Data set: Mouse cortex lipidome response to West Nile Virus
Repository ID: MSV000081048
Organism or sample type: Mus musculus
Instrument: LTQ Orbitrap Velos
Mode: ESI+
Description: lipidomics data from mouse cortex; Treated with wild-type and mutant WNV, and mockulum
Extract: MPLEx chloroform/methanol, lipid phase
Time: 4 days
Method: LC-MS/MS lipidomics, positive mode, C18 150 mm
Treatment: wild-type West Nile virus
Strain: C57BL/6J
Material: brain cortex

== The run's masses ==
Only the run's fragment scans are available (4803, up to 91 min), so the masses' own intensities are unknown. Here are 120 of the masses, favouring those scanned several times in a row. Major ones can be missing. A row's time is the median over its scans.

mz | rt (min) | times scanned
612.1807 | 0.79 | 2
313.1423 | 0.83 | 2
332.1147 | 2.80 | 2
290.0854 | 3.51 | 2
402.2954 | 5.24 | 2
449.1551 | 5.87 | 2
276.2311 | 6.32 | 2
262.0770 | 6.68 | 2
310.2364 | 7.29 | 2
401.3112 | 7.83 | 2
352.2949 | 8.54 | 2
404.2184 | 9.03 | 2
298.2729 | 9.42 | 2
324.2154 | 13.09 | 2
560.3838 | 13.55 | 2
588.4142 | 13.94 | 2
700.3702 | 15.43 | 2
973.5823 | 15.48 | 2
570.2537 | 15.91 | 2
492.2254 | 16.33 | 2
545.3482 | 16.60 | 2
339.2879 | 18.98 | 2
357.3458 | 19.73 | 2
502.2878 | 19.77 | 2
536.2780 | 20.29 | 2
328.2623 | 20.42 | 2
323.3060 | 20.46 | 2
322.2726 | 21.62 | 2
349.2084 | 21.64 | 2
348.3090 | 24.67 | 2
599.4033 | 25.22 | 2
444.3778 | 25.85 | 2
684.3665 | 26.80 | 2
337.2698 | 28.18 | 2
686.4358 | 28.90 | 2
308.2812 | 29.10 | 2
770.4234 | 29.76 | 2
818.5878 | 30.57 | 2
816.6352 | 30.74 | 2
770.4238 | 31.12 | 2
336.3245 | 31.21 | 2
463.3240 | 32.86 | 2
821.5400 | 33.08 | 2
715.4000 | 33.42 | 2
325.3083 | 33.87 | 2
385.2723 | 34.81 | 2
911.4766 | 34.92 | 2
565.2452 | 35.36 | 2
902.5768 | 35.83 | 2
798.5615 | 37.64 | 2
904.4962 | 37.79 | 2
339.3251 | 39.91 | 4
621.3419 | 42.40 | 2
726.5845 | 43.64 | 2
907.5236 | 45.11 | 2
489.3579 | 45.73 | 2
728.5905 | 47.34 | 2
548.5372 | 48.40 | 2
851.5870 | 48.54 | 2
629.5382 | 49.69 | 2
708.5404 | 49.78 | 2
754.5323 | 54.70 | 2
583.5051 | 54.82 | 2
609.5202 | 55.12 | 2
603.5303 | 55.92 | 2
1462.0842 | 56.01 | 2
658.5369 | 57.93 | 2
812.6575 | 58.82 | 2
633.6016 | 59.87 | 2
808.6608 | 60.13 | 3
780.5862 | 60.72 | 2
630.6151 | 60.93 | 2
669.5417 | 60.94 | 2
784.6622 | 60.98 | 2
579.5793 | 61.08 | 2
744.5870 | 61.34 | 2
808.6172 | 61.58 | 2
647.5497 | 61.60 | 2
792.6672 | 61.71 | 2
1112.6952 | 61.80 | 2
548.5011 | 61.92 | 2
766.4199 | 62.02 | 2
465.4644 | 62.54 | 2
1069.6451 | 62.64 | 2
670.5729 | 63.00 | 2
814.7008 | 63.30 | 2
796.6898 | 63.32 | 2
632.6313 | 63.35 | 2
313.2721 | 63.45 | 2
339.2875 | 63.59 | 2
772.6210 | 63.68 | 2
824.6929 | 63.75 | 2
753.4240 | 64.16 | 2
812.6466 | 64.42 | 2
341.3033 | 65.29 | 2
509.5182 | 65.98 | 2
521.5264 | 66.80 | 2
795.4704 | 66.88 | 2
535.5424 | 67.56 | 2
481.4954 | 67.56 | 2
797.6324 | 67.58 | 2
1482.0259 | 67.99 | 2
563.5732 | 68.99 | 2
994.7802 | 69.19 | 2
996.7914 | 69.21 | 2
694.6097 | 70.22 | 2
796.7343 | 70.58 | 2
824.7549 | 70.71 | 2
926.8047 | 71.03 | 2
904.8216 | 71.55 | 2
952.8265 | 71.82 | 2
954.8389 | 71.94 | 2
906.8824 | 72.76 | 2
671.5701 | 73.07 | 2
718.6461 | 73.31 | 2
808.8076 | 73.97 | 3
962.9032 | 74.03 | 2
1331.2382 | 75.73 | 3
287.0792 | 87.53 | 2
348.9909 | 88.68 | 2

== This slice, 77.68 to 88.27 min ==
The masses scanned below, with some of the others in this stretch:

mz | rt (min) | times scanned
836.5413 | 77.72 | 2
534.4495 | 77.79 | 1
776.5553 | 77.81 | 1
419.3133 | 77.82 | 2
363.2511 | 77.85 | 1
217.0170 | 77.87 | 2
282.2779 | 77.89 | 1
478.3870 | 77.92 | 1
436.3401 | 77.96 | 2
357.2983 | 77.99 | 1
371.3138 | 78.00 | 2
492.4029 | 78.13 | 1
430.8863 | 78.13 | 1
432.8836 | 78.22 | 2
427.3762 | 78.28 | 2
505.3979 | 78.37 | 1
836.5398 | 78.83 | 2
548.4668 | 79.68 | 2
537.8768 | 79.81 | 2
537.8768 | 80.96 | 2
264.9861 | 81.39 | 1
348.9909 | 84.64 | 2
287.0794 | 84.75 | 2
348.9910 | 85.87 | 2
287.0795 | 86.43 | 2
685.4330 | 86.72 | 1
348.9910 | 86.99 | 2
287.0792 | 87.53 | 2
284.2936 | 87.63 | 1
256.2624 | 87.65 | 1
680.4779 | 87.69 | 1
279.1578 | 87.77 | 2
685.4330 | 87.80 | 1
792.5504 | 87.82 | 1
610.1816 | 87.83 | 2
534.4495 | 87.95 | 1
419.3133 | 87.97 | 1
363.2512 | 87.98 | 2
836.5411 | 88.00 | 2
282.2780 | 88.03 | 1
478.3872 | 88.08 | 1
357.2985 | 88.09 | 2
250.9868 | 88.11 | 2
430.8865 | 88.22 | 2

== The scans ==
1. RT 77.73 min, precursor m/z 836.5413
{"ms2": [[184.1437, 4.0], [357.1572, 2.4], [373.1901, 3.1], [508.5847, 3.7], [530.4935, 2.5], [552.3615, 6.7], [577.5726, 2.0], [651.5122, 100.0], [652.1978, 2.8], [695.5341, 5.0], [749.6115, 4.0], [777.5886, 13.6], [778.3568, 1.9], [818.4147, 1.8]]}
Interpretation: C46H79NO10P+; most likely C46H78NO10P as [M+H]+. No structure assigned. Confidence 0.82. Likely class: Glycerophospholipids. This scan alone may not settle the call.
Assigned peaks:
695.5341 C41H76O6P+

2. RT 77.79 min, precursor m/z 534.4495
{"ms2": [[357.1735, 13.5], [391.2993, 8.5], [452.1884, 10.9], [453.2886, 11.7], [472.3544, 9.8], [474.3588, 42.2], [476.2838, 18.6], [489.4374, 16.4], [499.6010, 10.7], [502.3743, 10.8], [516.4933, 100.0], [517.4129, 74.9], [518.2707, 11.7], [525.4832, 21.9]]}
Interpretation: Best ion formula, uncertain: C33H60NO4+. This scan alone may not settle the call. Some main peaks are unassigned, so the spectrum may be mixed.

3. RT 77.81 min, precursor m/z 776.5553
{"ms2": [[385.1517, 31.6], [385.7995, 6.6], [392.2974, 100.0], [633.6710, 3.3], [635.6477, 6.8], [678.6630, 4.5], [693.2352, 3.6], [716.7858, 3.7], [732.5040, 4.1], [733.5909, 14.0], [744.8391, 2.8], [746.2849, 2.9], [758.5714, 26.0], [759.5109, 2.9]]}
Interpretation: Best ion formula, uncertain: C45H79NO7P+.

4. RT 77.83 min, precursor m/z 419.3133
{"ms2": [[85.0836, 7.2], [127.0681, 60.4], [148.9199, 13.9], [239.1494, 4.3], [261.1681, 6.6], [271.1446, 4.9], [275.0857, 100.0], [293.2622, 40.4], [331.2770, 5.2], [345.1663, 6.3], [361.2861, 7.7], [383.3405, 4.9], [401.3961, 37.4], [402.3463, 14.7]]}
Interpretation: Best ion formula, uncertain: C26H43O4+. This scan alone may not settle the call. Some main peaks are unassigned, so the spectrum may be mixed.

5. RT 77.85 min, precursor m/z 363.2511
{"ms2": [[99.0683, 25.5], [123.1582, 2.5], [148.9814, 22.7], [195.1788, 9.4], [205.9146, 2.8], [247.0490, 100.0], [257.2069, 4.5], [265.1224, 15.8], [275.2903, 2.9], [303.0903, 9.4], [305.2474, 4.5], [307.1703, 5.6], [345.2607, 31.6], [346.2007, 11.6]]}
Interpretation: Best ion formula, uncertain: C22H35O4+. Some main peaks are unassigned, so the spectrum may be mixed.

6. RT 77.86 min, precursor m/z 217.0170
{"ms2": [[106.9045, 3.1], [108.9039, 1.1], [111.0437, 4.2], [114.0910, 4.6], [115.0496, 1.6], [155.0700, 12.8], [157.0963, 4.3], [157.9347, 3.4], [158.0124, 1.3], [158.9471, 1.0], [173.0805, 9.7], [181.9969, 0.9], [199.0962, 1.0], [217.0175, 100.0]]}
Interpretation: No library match. No confident formula. Small ions: 111.0437 C6H7O2+.

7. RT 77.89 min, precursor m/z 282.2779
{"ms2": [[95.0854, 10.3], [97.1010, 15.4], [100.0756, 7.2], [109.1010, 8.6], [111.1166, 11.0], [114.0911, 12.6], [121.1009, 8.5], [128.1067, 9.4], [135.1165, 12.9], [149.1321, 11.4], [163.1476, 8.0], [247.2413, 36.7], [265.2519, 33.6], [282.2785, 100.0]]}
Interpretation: A weak lead: FA 18:1 amide, C18H35NO, [M+H]+. Confidence 0.53.
Assigned peaks:
282.2785 C18H36NO+ precursor
265.2519 C18H33O+ (NH3 lost)
247.2413 C18H31+ (H2O + NH3 lost)
149.1321 C11H17+
135.1165 C10H15+
128.1067 C7H14NO+
121.1009 C9H13+
114.0911 C6H12NO+
111.1166 C8H15+
109.1010 C8H13+
100.0756 C5H10NO+
97.1010 C7H13+
95.0854 C7H11+

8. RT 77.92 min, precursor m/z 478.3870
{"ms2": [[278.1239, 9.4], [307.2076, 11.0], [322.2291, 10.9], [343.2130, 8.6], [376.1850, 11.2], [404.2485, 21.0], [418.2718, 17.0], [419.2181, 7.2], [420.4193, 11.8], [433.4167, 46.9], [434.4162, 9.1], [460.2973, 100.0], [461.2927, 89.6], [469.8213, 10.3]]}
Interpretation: Best ion formula, uncertain: C29H52NO4+. This scan alone may not settle the call. Some main peaks are unassigned, so the spectrum may be mixed.

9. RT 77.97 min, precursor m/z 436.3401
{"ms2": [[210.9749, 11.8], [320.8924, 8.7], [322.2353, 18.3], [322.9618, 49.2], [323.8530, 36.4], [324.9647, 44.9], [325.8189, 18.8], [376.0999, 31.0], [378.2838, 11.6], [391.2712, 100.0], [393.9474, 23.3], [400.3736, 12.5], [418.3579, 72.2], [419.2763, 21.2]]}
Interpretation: Best ion formula, uncertain: C26H46NO4+. Some main peaks are unassigned, so the spectrum may be mixed.

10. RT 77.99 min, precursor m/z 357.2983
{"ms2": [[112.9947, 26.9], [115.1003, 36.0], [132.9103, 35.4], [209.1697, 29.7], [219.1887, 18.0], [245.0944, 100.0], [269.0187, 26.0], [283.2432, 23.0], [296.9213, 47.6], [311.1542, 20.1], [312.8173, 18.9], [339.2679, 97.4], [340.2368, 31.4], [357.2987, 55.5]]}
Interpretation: Best ion formula, uncertain: C21H41O4+. This scan alone may not settle the call. Some main peaks are unassigned, so the spectrum may be mixed.

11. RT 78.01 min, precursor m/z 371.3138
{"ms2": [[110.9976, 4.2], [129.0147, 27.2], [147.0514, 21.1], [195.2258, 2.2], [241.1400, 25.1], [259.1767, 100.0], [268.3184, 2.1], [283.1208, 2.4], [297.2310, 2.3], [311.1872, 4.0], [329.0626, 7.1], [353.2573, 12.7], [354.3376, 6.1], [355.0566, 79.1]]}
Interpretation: Ion formula C22H43O4+; adduct and structure open. This scan alone may not settle the call. Some main peaks are unassigned, so the spectrum may be mixed.

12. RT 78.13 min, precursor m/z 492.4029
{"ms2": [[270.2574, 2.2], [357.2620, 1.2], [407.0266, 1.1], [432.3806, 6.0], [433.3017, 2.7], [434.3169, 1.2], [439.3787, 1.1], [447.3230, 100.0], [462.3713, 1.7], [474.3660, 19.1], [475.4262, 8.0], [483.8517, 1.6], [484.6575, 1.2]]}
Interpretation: Best ion formula, uncertain: C30H54NO4+. This scan alone may not settle the call. Some main peaks are unassigned, so the spectrum may be mixed.

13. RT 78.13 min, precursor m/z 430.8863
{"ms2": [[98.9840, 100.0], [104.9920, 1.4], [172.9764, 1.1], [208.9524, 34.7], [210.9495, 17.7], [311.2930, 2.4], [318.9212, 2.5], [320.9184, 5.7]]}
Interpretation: Reads as inorganic or metal-containing ion. Confidence 0.80.

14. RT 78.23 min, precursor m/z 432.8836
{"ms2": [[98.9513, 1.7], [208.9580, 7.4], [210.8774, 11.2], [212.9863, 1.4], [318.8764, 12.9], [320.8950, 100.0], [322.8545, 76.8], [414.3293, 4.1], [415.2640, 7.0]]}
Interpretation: Reads as inorganic or metal-containing ion. This scan alone may not settle the call. Confidence 0.78.

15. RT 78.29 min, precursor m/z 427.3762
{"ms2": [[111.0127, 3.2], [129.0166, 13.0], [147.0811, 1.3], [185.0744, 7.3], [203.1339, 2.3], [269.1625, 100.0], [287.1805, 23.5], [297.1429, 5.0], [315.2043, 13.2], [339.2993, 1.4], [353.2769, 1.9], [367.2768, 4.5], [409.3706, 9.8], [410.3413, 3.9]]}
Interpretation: Ion formula C26H51O4+; adduct and structure open. This scan alone may not settle the call. Some main peaks are unassigned, so the spectrum may be mixed.

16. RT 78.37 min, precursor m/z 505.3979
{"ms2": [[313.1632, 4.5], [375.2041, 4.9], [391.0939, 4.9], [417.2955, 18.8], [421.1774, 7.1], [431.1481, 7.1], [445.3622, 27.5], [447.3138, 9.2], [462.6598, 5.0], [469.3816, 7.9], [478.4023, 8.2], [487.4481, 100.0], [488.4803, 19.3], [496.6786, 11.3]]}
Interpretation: Best ion formula, uncertain: C30H53N2O4+. This scan alone may not settle the call. Some main peaks are unassigned, so the spectrum may be mixed.

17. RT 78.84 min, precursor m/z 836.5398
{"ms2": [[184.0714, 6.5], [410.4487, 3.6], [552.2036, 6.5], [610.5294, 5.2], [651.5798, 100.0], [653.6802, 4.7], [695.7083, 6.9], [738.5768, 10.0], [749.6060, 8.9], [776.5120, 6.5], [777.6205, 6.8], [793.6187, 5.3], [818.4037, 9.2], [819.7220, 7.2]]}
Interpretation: Best ion formula, uncertain: C46H79NO10P+.

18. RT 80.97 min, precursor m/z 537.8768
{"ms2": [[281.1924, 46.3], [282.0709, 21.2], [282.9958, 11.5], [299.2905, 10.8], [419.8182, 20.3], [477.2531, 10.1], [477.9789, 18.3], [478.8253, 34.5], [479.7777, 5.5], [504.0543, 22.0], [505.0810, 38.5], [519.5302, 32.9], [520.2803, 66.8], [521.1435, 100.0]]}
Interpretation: Reads as inorganic or metal-containing ion. This scan alone may not settle the call. Confidence 0.78.

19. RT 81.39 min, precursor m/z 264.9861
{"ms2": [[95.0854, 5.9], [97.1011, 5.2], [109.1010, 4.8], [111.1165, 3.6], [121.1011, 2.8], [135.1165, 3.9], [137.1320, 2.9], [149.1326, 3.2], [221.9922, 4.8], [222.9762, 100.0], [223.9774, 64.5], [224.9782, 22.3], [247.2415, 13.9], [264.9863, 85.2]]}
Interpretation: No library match. No confident formula. Losses from the precursor: C2H2O to 222.9762.

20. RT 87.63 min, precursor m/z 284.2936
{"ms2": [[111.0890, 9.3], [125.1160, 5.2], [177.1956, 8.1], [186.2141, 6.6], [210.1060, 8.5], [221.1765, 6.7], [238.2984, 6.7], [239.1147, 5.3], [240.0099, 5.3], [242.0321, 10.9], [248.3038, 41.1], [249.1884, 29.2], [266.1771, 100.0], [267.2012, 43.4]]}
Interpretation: Best ion formula, uncertain: C18H38NO+.

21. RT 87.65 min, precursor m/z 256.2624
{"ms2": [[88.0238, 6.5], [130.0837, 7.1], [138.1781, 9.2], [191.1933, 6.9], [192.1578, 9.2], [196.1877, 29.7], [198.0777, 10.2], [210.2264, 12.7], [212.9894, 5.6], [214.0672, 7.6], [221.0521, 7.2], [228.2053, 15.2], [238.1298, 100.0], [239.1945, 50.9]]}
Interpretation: Best ion formula, uncertain: C16H34NO+. Some main peaks are unassigned, so the spectrum may be mixed.

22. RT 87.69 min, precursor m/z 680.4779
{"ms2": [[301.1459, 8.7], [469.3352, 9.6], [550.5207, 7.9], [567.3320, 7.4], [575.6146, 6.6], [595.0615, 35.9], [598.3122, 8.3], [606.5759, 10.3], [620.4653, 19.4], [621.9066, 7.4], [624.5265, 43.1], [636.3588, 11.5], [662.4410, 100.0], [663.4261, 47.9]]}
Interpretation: Best ion formula, uncertain: C42H67NO4P+. This ion alone may not settle the call.

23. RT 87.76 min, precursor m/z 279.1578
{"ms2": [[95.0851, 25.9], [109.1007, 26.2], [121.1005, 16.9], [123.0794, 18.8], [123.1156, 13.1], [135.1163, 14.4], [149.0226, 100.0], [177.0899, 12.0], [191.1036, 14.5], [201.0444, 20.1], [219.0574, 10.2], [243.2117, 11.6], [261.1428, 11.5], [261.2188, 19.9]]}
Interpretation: C16H23O4+; most likely C16H22O4 as [M+H]+. No structure assigned. Confidence 0.76. Likely class: Benzene and substituted derivatives. This scan alone may not settle the call.
Structure candidates for C16H22O4 [M+H]+, most likely first:
0.08 Dibutyl phthalate, CCCCOC(=O)c1ccccc1C(=O)OCCCC
0.03 Octyl hydrogen phthalate, CCCCCCCCOC(=O)c1ccccc1C(=O)O
0.89 other
Assigned peaks:
177.0899 C11H13O2+
149.0226 C8H5O3+
135.1163 C10H15+
123.1156 C9H15+
123.0794 C8H11O+
121.1005 C9H13+
109.1007 C8H13+
95.0851 C7H11+

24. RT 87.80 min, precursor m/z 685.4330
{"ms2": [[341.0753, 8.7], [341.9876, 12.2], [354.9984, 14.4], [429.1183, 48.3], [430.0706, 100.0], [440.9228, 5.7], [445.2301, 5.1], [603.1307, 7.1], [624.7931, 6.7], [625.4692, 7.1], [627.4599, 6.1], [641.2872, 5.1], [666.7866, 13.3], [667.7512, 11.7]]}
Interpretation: Ion formula C42H63NaO4P+; adduct and structure open. This ion alone may not settle the call.

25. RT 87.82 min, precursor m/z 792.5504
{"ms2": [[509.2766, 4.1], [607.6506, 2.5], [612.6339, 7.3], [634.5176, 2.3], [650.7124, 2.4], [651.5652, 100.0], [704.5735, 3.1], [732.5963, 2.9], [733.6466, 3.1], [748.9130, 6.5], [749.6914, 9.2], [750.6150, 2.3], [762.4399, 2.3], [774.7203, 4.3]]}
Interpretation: Ion formula C45H79NO8P+; adduct and structure open. This scan alone may not settle the call.

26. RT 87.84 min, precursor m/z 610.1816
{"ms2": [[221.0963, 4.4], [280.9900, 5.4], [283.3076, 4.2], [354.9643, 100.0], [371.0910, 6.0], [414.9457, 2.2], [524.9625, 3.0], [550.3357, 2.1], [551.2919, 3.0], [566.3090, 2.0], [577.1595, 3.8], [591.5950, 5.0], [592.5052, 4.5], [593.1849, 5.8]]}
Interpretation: Reads as siloxane background ion. This scan alone may not settle the call. Confidence 0.93.

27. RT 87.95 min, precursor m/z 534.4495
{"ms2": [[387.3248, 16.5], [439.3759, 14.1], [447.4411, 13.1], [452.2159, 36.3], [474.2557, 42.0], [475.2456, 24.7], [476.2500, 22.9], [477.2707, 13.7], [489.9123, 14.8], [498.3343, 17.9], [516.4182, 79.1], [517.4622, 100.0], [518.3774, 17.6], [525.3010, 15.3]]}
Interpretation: Best ion formula, uncertain: C33H60NO4+. Some main peaks are unassigned, so the spectrum may be mixed.

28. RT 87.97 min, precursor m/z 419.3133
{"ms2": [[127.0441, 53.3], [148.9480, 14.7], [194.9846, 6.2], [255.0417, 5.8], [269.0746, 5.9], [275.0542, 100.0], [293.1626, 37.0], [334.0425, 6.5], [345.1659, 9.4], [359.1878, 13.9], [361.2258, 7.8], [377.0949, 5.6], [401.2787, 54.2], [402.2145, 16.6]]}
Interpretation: Best ion formula, uncertain: C26H43O4+. This scan alone may not settle the call. Some main peaks are unassigned, so the spectrum may be mixed.

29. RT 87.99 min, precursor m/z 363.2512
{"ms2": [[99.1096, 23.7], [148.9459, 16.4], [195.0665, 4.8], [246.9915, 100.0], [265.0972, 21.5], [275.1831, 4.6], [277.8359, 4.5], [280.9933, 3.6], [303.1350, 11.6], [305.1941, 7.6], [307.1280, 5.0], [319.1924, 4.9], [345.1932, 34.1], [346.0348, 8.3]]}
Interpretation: Ion formula C22H35O4+; adduct and structure open. This scan alone may not settle the call. Some main peaks are unassigned, so the spectrum may be mixed.

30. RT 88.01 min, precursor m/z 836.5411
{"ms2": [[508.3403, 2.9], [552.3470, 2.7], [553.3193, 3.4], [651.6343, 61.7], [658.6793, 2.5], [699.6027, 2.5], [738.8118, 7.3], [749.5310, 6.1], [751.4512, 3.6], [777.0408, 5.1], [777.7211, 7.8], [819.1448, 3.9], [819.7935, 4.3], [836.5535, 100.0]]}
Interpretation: Best ion formula, uncertain: C46H79NO10P+. This scan alone may not settle the call.

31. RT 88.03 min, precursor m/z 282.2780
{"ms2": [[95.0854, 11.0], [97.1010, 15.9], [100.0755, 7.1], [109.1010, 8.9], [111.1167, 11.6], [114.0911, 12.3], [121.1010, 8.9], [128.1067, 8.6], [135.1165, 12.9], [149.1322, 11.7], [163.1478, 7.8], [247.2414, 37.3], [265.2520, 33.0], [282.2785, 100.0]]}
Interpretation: A weak lead: FA 18:1 amide, C18H35NO, [M+H]+. Confidence 0.53.
Assigned peaks:
282.2785 C18H36NO+ precursor
265.2520 C18H33O+ (NH3 lost)
247.2414 C18H31+ (H2O + NH3 lost)
149.1322 C11H17+
135.1165 C10H15+
128.1067 C7H14NO+
121.1010 C9H13+
114.0911 C6H12NO+
111.1167 C8H15+
109.1010 C8H13+
100.0755 C5H10NO+
97.1010 C7H13+
95.0854 C7H11+

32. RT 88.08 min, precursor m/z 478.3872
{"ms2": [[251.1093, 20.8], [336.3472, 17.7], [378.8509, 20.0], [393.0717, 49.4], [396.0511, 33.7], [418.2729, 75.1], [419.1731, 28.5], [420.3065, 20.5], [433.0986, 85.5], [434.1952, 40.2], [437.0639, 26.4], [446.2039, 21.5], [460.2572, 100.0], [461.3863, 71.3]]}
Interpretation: Best ion formula, uncertain: C29H52NO4+.

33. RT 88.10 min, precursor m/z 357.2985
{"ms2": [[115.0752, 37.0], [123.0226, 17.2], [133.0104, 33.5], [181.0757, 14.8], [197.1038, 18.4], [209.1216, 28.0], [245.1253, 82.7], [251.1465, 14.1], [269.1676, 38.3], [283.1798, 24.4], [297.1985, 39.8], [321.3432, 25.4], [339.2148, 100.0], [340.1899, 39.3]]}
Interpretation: Best ion formula, uncertain: C21H41O4+. Some main peaks are unassigned, so the spectrum may be mixed.

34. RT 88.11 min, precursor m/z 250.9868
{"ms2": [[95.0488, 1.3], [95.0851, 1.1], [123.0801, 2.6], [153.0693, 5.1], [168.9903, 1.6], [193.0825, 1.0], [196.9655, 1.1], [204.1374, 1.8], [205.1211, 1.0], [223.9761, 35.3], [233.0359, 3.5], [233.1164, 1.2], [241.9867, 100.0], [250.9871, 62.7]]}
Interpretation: Reads as inorganic or metal-containing ion. Confidence 0.80.

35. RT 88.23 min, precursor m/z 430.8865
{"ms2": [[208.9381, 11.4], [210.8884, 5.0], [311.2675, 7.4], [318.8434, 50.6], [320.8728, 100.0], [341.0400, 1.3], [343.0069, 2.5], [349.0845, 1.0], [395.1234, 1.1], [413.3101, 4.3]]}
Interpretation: Reads as inorganic or metal-containing ion. Confidence 0.80.

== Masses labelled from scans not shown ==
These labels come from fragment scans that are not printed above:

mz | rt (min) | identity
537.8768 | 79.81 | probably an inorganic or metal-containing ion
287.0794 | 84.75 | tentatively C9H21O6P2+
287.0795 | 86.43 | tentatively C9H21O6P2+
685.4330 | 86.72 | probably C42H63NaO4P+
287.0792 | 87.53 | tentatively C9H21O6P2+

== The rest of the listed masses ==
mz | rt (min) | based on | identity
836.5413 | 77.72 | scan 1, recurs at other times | probably C46H78NO10P [M+H]+ (perhaps background, or a peak's tail)
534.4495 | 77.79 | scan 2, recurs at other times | tentatively C33H60NO4+ (the spectrum may be mixed) (perhaps background, or a peak's tail)
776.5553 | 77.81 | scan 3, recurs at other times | tentatively C45H79NO7P+ (perhaps background, or a peak's tail)
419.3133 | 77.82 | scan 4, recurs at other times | tentatively C26H43O4+ (the spectrum may be mixed) (perhaps background, or a peak's tail)
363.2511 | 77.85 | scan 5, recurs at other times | tentatively C22H35O4+ (the spectrum may be mixed) (perhaps background, or a peak's tail)
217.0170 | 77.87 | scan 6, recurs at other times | unknown (perhaps background, or a peak's tail)
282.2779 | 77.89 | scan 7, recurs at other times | tentatively FA 18:1 amide, C18H35NO [M+H]+, usually a lab contaminant (perhaps background, or a peak's tail)
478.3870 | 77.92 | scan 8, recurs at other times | tentatively C29H52NO4+ (the spectrum may be mixed) (perhaps background, or a peak's tail)
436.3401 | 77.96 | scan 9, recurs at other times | tentatively C26H46NO4+ (the spectrum may be mixed) (perhaps background, or a peak's tail)
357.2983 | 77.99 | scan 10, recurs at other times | tentatively C21H41O4+ (the spectrum may be mixed) (perhaps background, or a peak's tail)
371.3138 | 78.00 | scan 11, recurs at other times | probably C22H43O4+ (the spectrum may be mixed) (perhaps background, or a peak's tail)
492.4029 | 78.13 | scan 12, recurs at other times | tentatively C30H54NO4+ (the spectrum may be mixed) (perhaps background, or a peak's tail)
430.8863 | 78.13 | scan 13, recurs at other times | probably an inorganic or metal-containing ion (perhaps background, or a peak's tail)
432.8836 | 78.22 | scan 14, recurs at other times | probably an inorganic or metal-containing ion (perhaps background, or a peak's tail)
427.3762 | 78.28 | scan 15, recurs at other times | probably C26H51O4+ (the spectrum may be mixed) (perhaps background, or a peak's tail)
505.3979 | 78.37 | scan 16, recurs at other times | tentatively C30H53N2O4+ (the spectrum may be mixed) (perhaps background, or a peak's tail)
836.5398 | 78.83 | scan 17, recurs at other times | tentatively C46H79NO10P+ (perhaps background, or a peak's tail)
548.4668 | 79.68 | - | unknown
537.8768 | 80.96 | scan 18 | probably an inorganic or metal-containing ion
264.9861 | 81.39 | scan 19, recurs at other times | unknown (perhaps background, or a peak's tail)
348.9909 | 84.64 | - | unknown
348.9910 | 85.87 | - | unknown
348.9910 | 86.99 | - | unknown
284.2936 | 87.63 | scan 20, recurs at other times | tentatively C18H38NO+ (perhaps background, or a peak's tail)
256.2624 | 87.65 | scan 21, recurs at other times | tentatively C16H34NO+ (the spectrum may be mixed) (perhaps background, or a peak's tail)
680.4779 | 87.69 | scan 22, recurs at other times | tentatively C42H67NO4P+ (perhaps background, or a peak's tail)
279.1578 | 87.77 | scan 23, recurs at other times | probably C16H22O4 [M+H]+ (perhaps background, or a peak's tail)
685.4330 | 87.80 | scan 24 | probably C42H63NaO4P+
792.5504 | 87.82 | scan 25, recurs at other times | probably C45H79NO8P+ (perhaps background, or a peak's tail)
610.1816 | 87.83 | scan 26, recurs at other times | probably a siloxane background ion (perhaps background, or a peak's tail)
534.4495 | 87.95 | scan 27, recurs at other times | tentatively C33H60NO4+ (the spectrum may be mixed) (perhaps background, or a peak's tail)
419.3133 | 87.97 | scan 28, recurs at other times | tentatively C26H43O4+ (the spectrum may be mixed) (perhaps background, or a peak's tail)
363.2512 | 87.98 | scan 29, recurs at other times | probably C22H35O4+ (the spectrum may be mixed) (perhaps background, or a peak's tail)
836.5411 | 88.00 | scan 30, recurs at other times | tentatively C46H79NO10P+ (perhaps background, or a peak's tail)
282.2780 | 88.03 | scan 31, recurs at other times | tentatively FA 18:1 amide, C18H35NO [M+H]+, usually a lab contaminant (perhaps background, or a peak's tail)
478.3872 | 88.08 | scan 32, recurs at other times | tentatively C29H52NO4+ (perhaps background, or a peak's tail)
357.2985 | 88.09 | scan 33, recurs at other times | tentatively C21H41O4+ (the spectrum may be mixed) (perhaps background, or a peak's tail)
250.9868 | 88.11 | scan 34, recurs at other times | probably an inorganic or metal-containing ion (perhaps background, or a peak's tail)
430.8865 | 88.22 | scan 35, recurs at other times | probably an inorganic or metal-containing ion (perhaps background, or a peak's tail)